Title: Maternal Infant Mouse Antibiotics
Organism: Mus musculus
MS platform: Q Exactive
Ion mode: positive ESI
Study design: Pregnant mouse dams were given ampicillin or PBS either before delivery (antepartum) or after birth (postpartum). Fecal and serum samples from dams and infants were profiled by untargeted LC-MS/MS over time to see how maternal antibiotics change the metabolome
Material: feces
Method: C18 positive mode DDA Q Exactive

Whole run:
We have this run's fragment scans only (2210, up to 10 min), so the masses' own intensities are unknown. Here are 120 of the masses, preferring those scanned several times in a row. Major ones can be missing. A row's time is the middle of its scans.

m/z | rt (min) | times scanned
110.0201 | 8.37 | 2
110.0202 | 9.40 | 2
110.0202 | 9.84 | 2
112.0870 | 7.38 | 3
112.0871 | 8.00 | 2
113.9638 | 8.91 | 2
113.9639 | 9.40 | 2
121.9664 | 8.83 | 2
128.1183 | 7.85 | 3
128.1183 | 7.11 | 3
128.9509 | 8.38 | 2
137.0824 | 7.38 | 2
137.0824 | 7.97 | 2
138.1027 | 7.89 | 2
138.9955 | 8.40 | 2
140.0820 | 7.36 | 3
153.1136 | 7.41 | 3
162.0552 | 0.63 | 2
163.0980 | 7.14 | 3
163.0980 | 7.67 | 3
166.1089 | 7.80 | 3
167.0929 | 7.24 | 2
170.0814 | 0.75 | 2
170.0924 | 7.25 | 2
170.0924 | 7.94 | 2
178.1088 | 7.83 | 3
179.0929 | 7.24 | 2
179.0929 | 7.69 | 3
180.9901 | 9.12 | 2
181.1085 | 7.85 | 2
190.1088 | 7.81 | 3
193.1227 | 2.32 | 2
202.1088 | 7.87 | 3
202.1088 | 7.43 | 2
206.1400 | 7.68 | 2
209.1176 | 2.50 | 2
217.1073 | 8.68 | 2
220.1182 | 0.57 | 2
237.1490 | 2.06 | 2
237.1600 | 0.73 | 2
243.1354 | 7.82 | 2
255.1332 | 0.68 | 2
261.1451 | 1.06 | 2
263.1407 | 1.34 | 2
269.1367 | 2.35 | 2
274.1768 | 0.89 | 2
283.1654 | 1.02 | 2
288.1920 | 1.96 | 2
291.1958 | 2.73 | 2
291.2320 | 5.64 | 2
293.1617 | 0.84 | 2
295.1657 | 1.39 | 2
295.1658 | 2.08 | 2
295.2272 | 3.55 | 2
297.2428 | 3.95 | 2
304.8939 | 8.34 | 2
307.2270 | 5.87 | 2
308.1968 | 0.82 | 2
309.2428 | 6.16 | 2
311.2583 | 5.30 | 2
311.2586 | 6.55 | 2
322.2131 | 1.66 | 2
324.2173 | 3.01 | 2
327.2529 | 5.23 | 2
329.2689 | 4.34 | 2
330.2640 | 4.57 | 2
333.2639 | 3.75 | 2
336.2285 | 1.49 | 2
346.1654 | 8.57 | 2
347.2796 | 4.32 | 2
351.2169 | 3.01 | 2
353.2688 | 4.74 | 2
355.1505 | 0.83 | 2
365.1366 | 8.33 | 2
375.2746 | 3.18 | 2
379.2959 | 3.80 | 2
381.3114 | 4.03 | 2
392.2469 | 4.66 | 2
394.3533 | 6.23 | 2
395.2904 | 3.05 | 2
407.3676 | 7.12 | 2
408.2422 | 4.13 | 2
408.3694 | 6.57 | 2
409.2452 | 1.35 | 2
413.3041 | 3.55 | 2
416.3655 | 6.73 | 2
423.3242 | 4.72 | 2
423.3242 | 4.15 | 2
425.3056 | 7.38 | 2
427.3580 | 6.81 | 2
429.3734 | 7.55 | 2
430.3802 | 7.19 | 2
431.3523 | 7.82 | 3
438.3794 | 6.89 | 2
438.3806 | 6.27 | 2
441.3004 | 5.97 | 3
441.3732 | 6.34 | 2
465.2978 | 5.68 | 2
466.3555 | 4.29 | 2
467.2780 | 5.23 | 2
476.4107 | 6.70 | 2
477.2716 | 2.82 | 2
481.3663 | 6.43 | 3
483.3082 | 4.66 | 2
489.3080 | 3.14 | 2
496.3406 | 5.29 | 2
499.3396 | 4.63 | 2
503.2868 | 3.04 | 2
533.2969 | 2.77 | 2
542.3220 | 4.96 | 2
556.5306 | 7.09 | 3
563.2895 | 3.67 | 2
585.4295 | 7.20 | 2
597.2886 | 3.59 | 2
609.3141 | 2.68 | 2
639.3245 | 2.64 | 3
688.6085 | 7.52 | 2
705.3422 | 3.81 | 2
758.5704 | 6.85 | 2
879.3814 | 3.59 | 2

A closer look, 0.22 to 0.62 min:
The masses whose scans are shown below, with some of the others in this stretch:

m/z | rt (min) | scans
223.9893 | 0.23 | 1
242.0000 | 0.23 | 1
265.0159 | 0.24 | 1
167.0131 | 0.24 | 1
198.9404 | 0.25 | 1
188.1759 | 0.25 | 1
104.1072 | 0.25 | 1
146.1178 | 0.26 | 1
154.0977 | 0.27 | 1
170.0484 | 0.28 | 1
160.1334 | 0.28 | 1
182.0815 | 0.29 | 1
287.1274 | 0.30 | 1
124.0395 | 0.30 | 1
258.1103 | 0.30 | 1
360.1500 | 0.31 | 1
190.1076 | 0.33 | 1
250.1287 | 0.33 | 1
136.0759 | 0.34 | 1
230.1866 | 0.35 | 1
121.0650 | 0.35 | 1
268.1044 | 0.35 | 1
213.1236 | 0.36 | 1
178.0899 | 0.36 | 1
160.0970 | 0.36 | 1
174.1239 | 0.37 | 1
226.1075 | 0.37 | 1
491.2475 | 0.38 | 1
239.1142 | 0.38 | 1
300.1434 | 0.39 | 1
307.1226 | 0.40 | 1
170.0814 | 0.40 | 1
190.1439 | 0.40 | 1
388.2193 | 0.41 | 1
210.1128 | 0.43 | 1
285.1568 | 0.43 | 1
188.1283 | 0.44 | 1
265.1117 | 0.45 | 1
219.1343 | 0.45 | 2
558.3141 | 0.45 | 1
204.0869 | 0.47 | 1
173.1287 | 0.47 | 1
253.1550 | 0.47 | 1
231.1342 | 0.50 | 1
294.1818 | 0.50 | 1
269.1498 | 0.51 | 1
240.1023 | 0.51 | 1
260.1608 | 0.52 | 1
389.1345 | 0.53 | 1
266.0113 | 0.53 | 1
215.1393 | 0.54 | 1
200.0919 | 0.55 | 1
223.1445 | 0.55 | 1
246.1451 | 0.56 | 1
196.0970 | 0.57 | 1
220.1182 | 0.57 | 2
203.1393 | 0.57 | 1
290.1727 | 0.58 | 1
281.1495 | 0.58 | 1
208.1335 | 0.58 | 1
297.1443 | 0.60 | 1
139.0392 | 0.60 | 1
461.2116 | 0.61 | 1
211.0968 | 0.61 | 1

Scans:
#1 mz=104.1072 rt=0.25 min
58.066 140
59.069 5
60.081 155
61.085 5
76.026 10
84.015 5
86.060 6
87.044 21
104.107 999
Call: Composition C5H14NO+; not identified further. Estimated probability 1.00. Class: Organonitrogen compounds. Possibly formed in the source.
Assigned peaks: 104.107: C5H14NO+ precursor; 60.081: C3H10N+; 58.066: C3H8N+

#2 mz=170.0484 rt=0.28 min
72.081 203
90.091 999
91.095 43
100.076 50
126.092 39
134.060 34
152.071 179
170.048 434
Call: Ion C4H12NO4S+, likely [M+H]+ of C4H11NO4S; structure open. Estimated probability 0.91. Class: Organic sulfuric acids and derivatives.
Assigned peaks: 170.048: C4H12NO4S+ precursor; 90.091: C4H12NO+; 72.081: C4H10N+

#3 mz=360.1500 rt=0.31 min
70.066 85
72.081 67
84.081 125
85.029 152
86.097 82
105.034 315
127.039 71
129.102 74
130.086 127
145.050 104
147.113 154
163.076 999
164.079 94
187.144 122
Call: Ion C12H26NO11+, likely [M+NH4]+ of C12H22O11; structure open. Estimated probability 0.92.
Assigned peaks: 163.076: C10H11O2+; 145.050: C6H9O4+; 127.039: C6H7O3+; 105.034: C7H5O+; 85.029: C4H5O2+

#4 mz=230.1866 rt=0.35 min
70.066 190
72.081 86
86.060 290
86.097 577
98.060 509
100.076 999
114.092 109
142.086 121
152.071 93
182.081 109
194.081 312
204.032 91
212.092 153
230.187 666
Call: Ion C11H24N3O2+, likely [M+H]+ of C11H23N3O2; structure open. Estimated probability 0.77.
Assigned peaks: 230.187: C11H24N3O2+ precursor; 142.086: C7H12NO2+; 114.092: C6H12NO+; 100.076: C5H10NO+; 98.060: C5H8NO+; 86.097: C5H12N+; 86.060: C4H8NO+; 72.081: C4H10N+; 70.066: C4H8N+

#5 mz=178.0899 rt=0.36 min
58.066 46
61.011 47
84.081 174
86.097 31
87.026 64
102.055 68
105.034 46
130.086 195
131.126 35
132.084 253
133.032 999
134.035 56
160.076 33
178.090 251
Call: Ion C7H16NO2S+, likely [M+H]+ of C7H15NO2S; structure open. Estimated probability 1.00. Class: Carboxylic acids and derivatives.
Assigned peaks: 178.090: C7H16NO2S+ precursor; 133.032: C5H9O2S+; 132.084: C6H14NS+; 130.086: C6H12NO2+; 102.055: C4H8NO2+; 87.026: C4H7S+; 84.081: C5H10N+; 61.011: C2H5S+; 58.066: C3H8N+
Candidates for C7H15NO2S [M+H]+, with the chance of each: 0.35 2-(dimethylamino)-4-methylsulfanylbutanoic acid, CSCCC(C(=O)O)N(C)C; 0.06 2-(ethylamino)-4-methylsulfanylbutanoic acid, CCNC(CCSC)C(=O)O; 0.59 none of these

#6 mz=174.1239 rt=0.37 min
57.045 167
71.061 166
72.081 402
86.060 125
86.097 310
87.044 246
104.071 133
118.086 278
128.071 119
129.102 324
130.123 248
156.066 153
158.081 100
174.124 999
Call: Ion C7H16N3O2+, likely [M+H]+ of C7H15N3O2; structure open. Estimated probability 0.79. Class: Carboxylic acids and derivatives.
Assigned peaks: 174.124: C7H16N3O2+ precursor; 129.102: C6H13N2O+; 128.071: C6H10NO2+; 118.086: C5H12NO2+; 104.071: C4H10NO2+; 87.044: C4H7O2+; 86.097: C5H12N+; 86.060: C4H8NO+; 72.081: C4H10N+; 71.061: C3H7N2+; 57.045: C2H5N2+
Candidates for C7H15N3O2 [M+H]+, with the chance of each: 0.05 CN=C(N)NC(C(=O)O)C(C)C (in silico); 0.04 CN=C(NC)NCCCC(=O)O (in silico); 0.04 NIO, CC(=N)NCCCC(N)C(=O)O; 0.87 none of these

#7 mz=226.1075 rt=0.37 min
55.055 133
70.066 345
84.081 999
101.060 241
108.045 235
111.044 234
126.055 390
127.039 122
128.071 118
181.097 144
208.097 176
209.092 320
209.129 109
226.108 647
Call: Ion C11H16NO4+, likely [M+H]+ of C11H15NO4; structure open. Estimated probability 0.85.
Assigned peaks: 226.108: C11H16NO4+ precursor; 208.097: C11H14NO3+; 128.071: C6H10NO2+; 127.039: C6H7O3+; 126.055: C6H8NO2+; 111.044: C6H7O2+; 108.045: C6H6NO+; 101.060: C5H9O2+; 84.081: C5H10N+; 70.066: C4H8N+; 55.055: C4H7+

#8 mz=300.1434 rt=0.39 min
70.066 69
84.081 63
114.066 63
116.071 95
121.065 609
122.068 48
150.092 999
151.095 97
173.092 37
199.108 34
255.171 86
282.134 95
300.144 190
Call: Ion C14H22NO6+, likely [M+H]+ of C14H21NO6; structure open. Estimated probability 0.96.
Assigned peaks: 300.144: C14H22NO6+ precursor; 282.134: C14H20NO5+; 150.092: C9H12NO+; 121.065: C8H9O+; 116.071: C5H10NO2+; 84.081: C5H10N+; 70.066: C4H8N+
Candidates for C14H21NO6 [M+H]+, with the chance of each: 0.07 OCC1OC(O)(CNCCc2ccc(O)cc2)C(O)C1O (in silico); 0.07 O=C(CNCCc1ccc(O)cc1)C(O)C(O)C(O)CO (in silico); 0.86 none of these

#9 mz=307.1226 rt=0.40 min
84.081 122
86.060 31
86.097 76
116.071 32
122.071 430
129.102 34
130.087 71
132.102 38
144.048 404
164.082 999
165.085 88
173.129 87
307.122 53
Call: Ion C14H19N4O2S+, likely [M]+ of C14H19N4O2S; structure open. Estimated probability 0.92.
Assigned peaks: 307.122: C14H19N4O2S+ precursor; 164.082: C8H10N3O+; 144.048: C6H10NOS+; 130.087: C6H12NO2+; 122.071: C6H8N3+; 86.097: C5H12N+; 84.081: C5H10N+
Candidates for C14H19N4O2S [M]+, with the chance of each: 0.20 CC(=O)Nc1nc(C)ncc1C[n+]1csc(CCO)c1C (in silico); 0.07 CC(=O)OCCc1sc[n+](Cc2cnc(C)nc2N)c1C; 0.73 none of these

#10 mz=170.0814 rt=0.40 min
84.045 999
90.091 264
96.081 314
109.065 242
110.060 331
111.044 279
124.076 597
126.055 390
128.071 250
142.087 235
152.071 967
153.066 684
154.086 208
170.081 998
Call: Composition C8H12NO3+; not identified further. Estimated probability 0.99.
Assigned peaks: 170.081: C8H12NO3+ precursor; 152.071: C8H10NO2+; 142.087: C7H12NO2+; 128.071: C6H10NO2+; 126.055: C6H8NO2+; 124.076: C7H10NO+; 111.044: C6H7O2+; 110.060: C6H8NO+; 109.065: C7H9O+; 96.081: C6H10N+; 84.045: C4H6NO+

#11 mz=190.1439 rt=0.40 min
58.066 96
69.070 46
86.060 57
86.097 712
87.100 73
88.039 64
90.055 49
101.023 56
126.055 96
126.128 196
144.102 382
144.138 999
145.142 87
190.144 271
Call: Ion C9H20NO3+, likely [M+H]+ of C9H19NO3; structure open. Estimated probability 0.99. Class: Carboxylic acids and derivatives.
Assigned peaks: 190.144: C9H20NO3+ precursor; 144.138: C8H18NO+; 144.102: C7H14NO2+; 126.128: C8H16N+; 101.023: C4H5O3+; 90.055: C3H8NO2+; 88.039: C3H6NO2+; 86.097: C5H12N+; 86.060: C4H8NO+; 69.070: C5H9+; 58.066: C3H8N+
Candidates for C9H19NO3 [M+H]+, with the chance of each: 0.10 CCC(C)C(NC(C)CO)C(=O)O; 0.90 none of these

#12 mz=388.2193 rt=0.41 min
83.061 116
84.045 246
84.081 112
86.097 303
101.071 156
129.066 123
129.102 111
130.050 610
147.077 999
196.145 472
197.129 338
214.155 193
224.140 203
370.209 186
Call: Ion C16H30N5O6+, likely [M+H]+ of C16H29N5O6; structure open. Estimated probability 0.98. Class: Polypeptides.
Assigned peaks: 370.209: C16H28N5O5+; 224.140: C11H18N3O2+; 214.155: C10H20N3O2+; 197.129: C10H17N2O2+; 196.145: C10H18N3O+; 147.077: C5H11N2O3+; 130.050: C5H8NO3+; 129.102: C6H13N2O+; 129.066: C5H9N2O2+; 101.071: C4H9N2O+; 86.097: C5H12N+; 84.081: C5H10N+; 84.045: C4H6NO+; 83.061: C4H7N2+
Candidates for C16H29N5O6 [M+H]+, with the chance of each: 0.43 Gln-Leu-Gln, CC(C)CC(NC(=O)C(N)CCC(N)=O)C(=O)NC(CCC(N)=O)C(=O)O; 0.06 Gln-Ile-Gln, CCC(C)C(NC(=O)C(N)CCC(N)=O)C(=O)NC(CCC(N)=O)C(=O)O; 0.51 none of these

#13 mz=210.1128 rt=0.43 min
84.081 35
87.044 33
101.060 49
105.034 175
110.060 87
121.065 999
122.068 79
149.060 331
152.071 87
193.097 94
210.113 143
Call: Composition C11H16NO3+; not identified further. Estimated probability 1.00.
Assigned peaks: 210.113: C11H16NO3+ precursor; 152.071: C8H10NO2+; 149.060: C9H9O2+; 121.065: C8H9O+; 110.060: C6H8NO+; 105.034: C7H5O+; 101.060: C5H9O2+

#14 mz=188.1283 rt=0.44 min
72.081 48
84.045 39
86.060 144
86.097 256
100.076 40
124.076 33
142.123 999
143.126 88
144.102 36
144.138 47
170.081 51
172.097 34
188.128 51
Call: Ion C9H18NO3+, likely [M+H]+ of C9H17NO3; structure open. Estimated probability 0.95. Class: Carboxylic acids and derivatives.
Assigned peaks: 188.128: C9H18NO3+ precursor; 144.138: C8H18NO+; 142.123: C8H16NO+; 100.076: C5H10NO+; 86.097: C5H12N+; 86.060: C4H8NO+; 72.081: C4H10N+
Candidates for C9H17NO3 [M+H]+, with the chance of each: 0.05 4-methyl-2-(propanoylamino)pentanoic acid, CCC(=O)NC(CC(C)C)C(=O)O; 0.05 4-methyl-2-(2-oxopropylamino)pentanoic acid, CC(=O)CNC(CC(C)C)C(=O)O; 0.04 3-methyl-2-(propanoylamino)pentanoic acid, CCC(=O)NC(C(=O)O)C(C)CC (in silico); 0.86 none of these

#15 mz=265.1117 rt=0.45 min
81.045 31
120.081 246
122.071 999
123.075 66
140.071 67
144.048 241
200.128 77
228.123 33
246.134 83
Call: Composition C12H17N4OS+; not identified further. Estimated probability 1.00. Class: Diazines.
Assigned peaks: 144.048: C6H10NOS+; 122.071: C6H8N3+; 120.081: C8H10N+

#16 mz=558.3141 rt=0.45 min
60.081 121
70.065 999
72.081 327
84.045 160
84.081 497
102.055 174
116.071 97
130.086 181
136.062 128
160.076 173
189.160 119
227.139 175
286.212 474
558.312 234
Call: Low-mass fragments fit 136.062 C5H6N5+, 130.086 C6H12NO2+, 116.071 C5H10NO2+, 102.055 C4H8NO2+, 84.081 C5H10N+, 84.045 C4H6NO+, 72.081 C4H10N+, 70.065 C4H8N+, 60.081 C3H10N+. Commonly read as 84.081 (lysine or pipecolate immonium), 84.045 (glutamate or glutamine fragment), 70.065 (proline immonium), though other structures fit. Tentative formulas, best first: C25H44N5O9+ 0.33.

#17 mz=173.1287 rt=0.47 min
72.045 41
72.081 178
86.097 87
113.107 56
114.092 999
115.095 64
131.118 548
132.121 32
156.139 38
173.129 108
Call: N-(4-acetamidobutyl)acetamide, C8H16N2O2, [M+H]+, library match (level 2). SMILES O=C(C)NCCCCNC(C)=O. Class: Organic acids and derivatives / Carboxylic acids and derivatives.
Assigned peaks: 173.129: C8H17N2O2+ precursor; 131.118: C6H15N2O+; 114.092: C6H12NO+ (*CCCCNC(C)=O); 113.107: C6H13N2+; 86.097: C5H12N+; 72.081: C4H10N+; 72.045: C3H6NO+

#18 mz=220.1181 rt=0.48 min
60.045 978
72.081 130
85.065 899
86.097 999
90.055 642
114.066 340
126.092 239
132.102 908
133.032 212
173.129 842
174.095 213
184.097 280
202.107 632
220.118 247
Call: Ion C9H18NO5+, likely [M+H]+ of C9H17NO5; structure open. Estimated probability 0.99.
Assigned peaks: 220.118: C9H18NO5+ precursor; 202.107: C9H16NO4+; 184.097: C9H14NO3+; 132.102: C6H14NO2+; 126.092: C7H12NO+; 90.055: C3H8NO2+; 86.097: C5H12N+; 85.065: C5H9O+; 72.081: C4H10N+; 60.045: C2H6NO+
Candidates for C9H17NO5 [M+H]+, with the chance of each: 0.27 pantothenic acid, CC(C)(CO)C(O)C(=O)NCCC(=O)O; 0.73 none of these

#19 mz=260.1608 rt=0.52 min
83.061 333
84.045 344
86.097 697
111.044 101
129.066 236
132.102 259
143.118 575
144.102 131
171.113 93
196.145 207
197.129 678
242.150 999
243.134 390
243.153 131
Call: Ion C11H22N3O4+, likely [M+H]+ of C11H21N3O4; structure open. Estimated probability 0.98. Class: Carboxylic acids and derivatives.
Assigned peaks: 243.134: C11H19N2O4+; 242.150: C11H20N3O3+; 197.129: C10H17N2O2+; 196.145: C10H18N3O+; 171.113: C8H15N2O2+; 144.102: C7H14NO2+; 143.118: C7H15N2O+; 132.102: C6H14NO2+; 129.066: C5H9N2O2+; 111.044: C6H7O2+; 86.097: C5H12N+; 84.045: C4H6NO+; 83.061: C4H7N2+
Candidates for C11H21N3O4 [M+H]+, with the chance of each: 0.10 Gln-Ile, CCC(C)C(NC(=O)C(N)CCC(N)=O)C(=O)O; 0.06 Gln-Leu, CC(C)CC(NC(=O)C(N)CCC(N)=O)C(=O)O; 0.84 none of these

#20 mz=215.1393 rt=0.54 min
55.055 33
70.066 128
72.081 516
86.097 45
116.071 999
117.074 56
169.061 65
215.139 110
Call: Level 2: Valylproline | C10H18N2O3 | [M+H]+ | CC(C)C(N)C(=O)N1CCCC1C(=O)O. Compound class: Carboxylic acids and derivatives.
Assigned peaks: 215.139: C10H19N2O3+ precursor; 116.071: C5H10NO2+ (*N1CCCC1C(=O)O); 86.097: C5H12N+; 72.081: C4H10N+ valine immonium; 70.066: C4H8N+ pyrrolinium (proline/pyrrolidine immonium); 55.055: C4H7+

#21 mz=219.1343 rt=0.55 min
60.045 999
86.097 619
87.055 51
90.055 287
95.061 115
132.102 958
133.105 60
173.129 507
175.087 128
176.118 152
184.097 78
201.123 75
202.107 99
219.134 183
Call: Level 2: Serylleucine | C9H18N2O4 | [M+H]+ | CC(C)CC(NC(=O)C(N)CO)C(=O)O The spectrum does not separate it from Ser-Ile (CCC(C)C(NC(=O)C(N)CO)C(=O)O). Belongs to Organic acids and derivatives / Carboxylic acids and derivatives.
Assigned peaks: 219.134: C9H19N2O4+ precursor; 202.107: C9H16NO4+; 201.123: C9H17N2O3+; 184.097: C9H14NO3+; 173.129: C8H17N2O2+; 132.102: C6H14NO2+; 90.055: C3H8NO2+; 87.055: C3H7N2O+; 86.097: C5H12N+; 60.045: C2H6NO+

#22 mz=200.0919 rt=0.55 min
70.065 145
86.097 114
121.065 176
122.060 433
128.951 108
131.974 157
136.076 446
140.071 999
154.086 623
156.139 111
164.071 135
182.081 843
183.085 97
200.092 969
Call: Composition C9H14NO4+; not identified further. Estimated probability 0.99.
Assigned peaks: 200.092: C9H14NO4+ precursor; 182.081: C9H12NO3+; 164.071: C9H10NO2+; 154.086: C8H12NO2+; 140.071: C7H10NO2+; 136.076: C8H10NO+; 122.060: C7H8NO+; 121.065: C8H9O+; 86.097: C5H12N+; 70.065: C4H8N+

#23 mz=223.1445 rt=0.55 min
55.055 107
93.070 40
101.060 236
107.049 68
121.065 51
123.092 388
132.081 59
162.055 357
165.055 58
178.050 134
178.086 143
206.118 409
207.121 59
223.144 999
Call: Best ion formula, uncertain: C12H19N2O2+. Estimated probability 0.78.
Assigned peaks: 223.144: C12H19N2O2+ precursor; 206.118: C12H16NO2+; 178.086: C10H12NO2+; 132.081: C9H10N+; 123.092: C7H11N2+; 121.065: C8H9O+; 107.049: C7H7O+; 101.060: C5H9O2+; 93.070: C7H9+; 55.055: C4H7+

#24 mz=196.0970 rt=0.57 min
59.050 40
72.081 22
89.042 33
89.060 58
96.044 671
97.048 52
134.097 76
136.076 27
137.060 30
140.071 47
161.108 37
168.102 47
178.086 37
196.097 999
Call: Composition C10H14NO3+; not identified further. Estimated probability 0.97.
Assigned peaks: 196.097: C10H14NO3+ precursor; 178.086: C10H12NO2+; 168.102: C9H14NO2+; 140.071: C7H10NO2+; 137.060: C8H9O2+; 134.097: C9H12N+; 96.044: C5H6NO+; 89.060: C4H9O2+; 59.050: C3H7O+

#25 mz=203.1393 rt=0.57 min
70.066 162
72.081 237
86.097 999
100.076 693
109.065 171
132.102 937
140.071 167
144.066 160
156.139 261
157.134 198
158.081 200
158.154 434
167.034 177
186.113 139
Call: Ion C9H19N2O3+, likely [M+H]+ of C9H18N2O3; structure open. Estimated probability 0.93. Class: Carboxylic acids and derivatives.
Assigned peaks: 186.113: C9H16NO3+; 158.081: C7H12NO3+; 157.134: C8H17N2O+; 144.066: C6H10NO3+; 140.071: C7H10NO2+; 132.102: C6H14NO2+; 109.065: C7H9O+; 100.076: C5H10NO+; 86.097: C5H12N+; 72.081: C4H10N+; 70.066: C4H8N+
Candidates for C9H18N2O3 [M+H]+, with the chance of each: 0.11 Ala-Leu, CC(C)CC(NC(=O)C(C)N)C(=O)O; 0.08 Ala-Ile, CCC(C)C(NC(=O)C(C)N)C(=O)O; 0.81 none of these

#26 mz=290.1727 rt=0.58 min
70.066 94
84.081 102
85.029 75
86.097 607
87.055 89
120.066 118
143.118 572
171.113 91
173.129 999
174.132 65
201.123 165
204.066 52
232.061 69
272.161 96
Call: Ion C12H24N3O5+, likely [M+H]+ of C12H23N3O5; structure open. Estimated probability 0.96. Class: Carboxylic acids and derivatives.
Assigned peaks: 272.161: C12H22N3O4+; 201.123: C9H17N2O3+; 173.129: C8H17N2O2+; 171.113: C8H15N2O2+; 143.118: C7H15N2O+; 120.066: C4H10NO3+; 87.055: C3H7N2O+; 86.097: C5H12N+; 85.029: C4H5O2+; 84.081: C5H10N+; 70.066: C4H8N+
Candidates for C12H23N3O5 [M+H]+, with the chance of each: 0.08 Leu-Ser-Ala, CC(C)CC(N)C(=O)NC(CO)C(=O)NC(C)C(=O)O; 0.07 Ser-Leu-Ala, CC(C)CC(NC(=O)C(N)CO)C(=O)NC(C)C(=O)O; 0.06 Gly-Leu-Thr, CC(C)CC(NC(=O)CN)C(=O)NC(C(=O)O)C(C)O; 0.79 none of these

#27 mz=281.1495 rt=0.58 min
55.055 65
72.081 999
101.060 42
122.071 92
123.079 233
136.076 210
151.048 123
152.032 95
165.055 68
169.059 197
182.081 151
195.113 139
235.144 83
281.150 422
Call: Formula C14H20N2O4, ion [M+H]+. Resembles Val-Tyr (CC(C)C(N)C(=O)NC(Cc1ccc(O)cc1)C(=O)O) but not peak for peak; possibly an isomer. Belongs to Carboxylic acids and derivatives.
Assigned peaks: 281.150: C14H21N2O4+ precursor; 235.144: C13H19N2O2+; 182.081: C9H12NO3+; 165.055: C9H9O3+; 136.076: C8H10NO+; 72.081: C4H10N+; 55.055: C4H7+

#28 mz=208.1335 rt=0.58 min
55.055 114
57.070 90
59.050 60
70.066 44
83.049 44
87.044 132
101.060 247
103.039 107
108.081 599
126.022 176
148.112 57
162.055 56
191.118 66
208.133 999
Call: Composition C12H18NO2+; not identified further. Estimated probability 1.00.
Assigned peaks: 208.133: C12H18NO2+ precursor; 148.112: C10H14N+; 108.081: C7H10N+; 101.060: C5H9O2+; 87.044: C4H7O2+; 83.049: C5H7O+; 70.066: C4H8N+; 59.050: C3H7O+; 57.070: C4H9+; 55.055: C4H7+

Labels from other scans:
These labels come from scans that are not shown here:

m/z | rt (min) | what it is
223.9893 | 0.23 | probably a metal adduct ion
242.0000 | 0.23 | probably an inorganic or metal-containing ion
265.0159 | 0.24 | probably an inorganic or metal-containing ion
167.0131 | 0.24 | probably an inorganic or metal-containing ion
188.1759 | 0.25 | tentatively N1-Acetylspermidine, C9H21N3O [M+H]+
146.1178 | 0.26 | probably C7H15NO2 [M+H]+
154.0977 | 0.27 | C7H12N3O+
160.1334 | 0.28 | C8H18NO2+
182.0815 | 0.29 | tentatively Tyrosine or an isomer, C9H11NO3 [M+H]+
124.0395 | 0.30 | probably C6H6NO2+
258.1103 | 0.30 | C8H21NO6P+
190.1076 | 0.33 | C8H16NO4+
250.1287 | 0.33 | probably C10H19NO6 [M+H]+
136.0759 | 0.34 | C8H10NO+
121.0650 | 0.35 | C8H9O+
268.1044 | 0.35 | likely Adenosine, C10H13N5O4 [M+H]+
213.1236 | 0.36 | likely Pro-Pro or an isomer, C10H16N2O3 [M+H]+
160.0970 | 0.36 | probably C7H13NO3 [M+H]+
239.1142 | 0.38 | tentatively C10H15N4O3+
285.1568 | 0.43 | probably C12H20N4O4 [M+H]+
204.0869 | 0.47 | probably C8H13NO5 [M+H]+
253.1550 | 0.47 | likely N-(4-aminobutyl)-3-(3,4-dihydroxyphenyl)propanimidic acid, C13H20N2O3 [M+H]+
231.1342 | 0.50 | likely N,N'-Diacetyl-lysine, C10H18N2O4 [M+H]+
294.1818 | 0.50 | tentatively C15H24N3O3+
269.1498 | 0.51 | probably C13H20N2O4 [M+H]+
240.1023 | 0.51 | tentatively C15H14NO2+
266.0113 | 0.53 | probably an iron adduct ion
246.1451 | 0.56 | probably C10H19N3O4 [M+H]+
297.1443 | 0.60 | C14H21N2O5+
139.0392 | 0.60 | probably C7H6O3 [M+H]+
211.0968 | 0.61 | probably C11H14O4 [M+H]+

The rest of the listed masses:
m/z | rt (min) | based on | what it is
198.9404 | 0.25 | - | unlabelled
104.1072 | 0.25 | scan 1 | C5H14NO+
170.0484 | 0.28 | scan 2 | probably C4H11NO4S [M+H]+
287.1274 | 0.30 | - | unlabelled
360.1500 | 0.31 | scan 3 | probably C12H22O11 [M+NH4]+
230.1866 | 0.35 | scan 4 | probably C11H23N3O2 [M+H]+
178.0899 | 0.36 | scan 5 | probably C7H15NO2S [M+H]+
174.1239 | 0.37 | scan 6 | probably C7H15N3O2 [M+H]+
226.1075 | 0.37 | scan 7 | probably C11H15NO4 [M+H]+
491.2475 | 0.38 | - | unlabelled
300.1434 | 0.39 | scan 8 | probably C14H21NO6 [M+H]+
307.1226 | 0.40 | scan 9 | probably C14H19N4O2S [M]+
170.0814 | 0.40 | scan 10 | C8H12NO3+
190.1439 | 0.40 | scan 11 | probably C9H19NO3 [M+H]+
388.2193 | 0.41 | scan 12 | probably C16H29N5O6 [M+H]+
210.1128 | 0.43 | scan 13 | C11H16NO3+
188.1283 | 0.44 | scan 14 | probably C9H17NO3 [M+H]+
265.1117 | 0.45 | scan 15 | C12H17N4OS+
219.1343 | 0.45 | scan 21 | putatively Serylleucine or an isomer, C9H18N2O4 [M+H]+
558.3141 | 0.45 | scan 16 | unlabelled
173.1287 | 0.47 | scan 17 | putatively N-(4-acetamidobutyl)acetamide, C8H16N2O2 [M+H]+
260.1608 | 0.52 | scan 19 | probably C11H21N3O4 [M+H]+
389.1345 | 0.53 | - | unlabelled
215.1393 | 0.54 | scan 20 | putatively Valylproline, C10H18N2O3 [M+H]+
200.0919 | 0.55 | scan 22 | C9H14NO4+
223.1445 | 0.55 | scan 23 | tentatively C12H19N2O2+
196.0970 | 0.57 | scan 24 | C10H14NO3+
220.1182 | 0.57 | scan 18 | probably C9H17NO5 [M+H]+
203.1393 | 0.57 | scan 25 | probably C9H18N2O3 [M+H]+
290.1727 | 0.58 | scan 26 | probably C12H23N3O5 [M+H]+
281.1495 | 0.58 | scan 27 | tentatively Val-Tyr or an isomer, C14H20N2O4 [M+H]+
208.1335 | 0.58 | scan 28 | C12H18NO2+
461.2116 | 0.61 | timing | probably [2M+Na]+ of the molecule that gives 220.1182 (C9H17NO5)

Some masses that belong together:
- At 0.57 min, 2 masses probably come from one molecule, C9H17NO5: 220.1182 [M+H]+ and 461.2116 [2M+Na]+.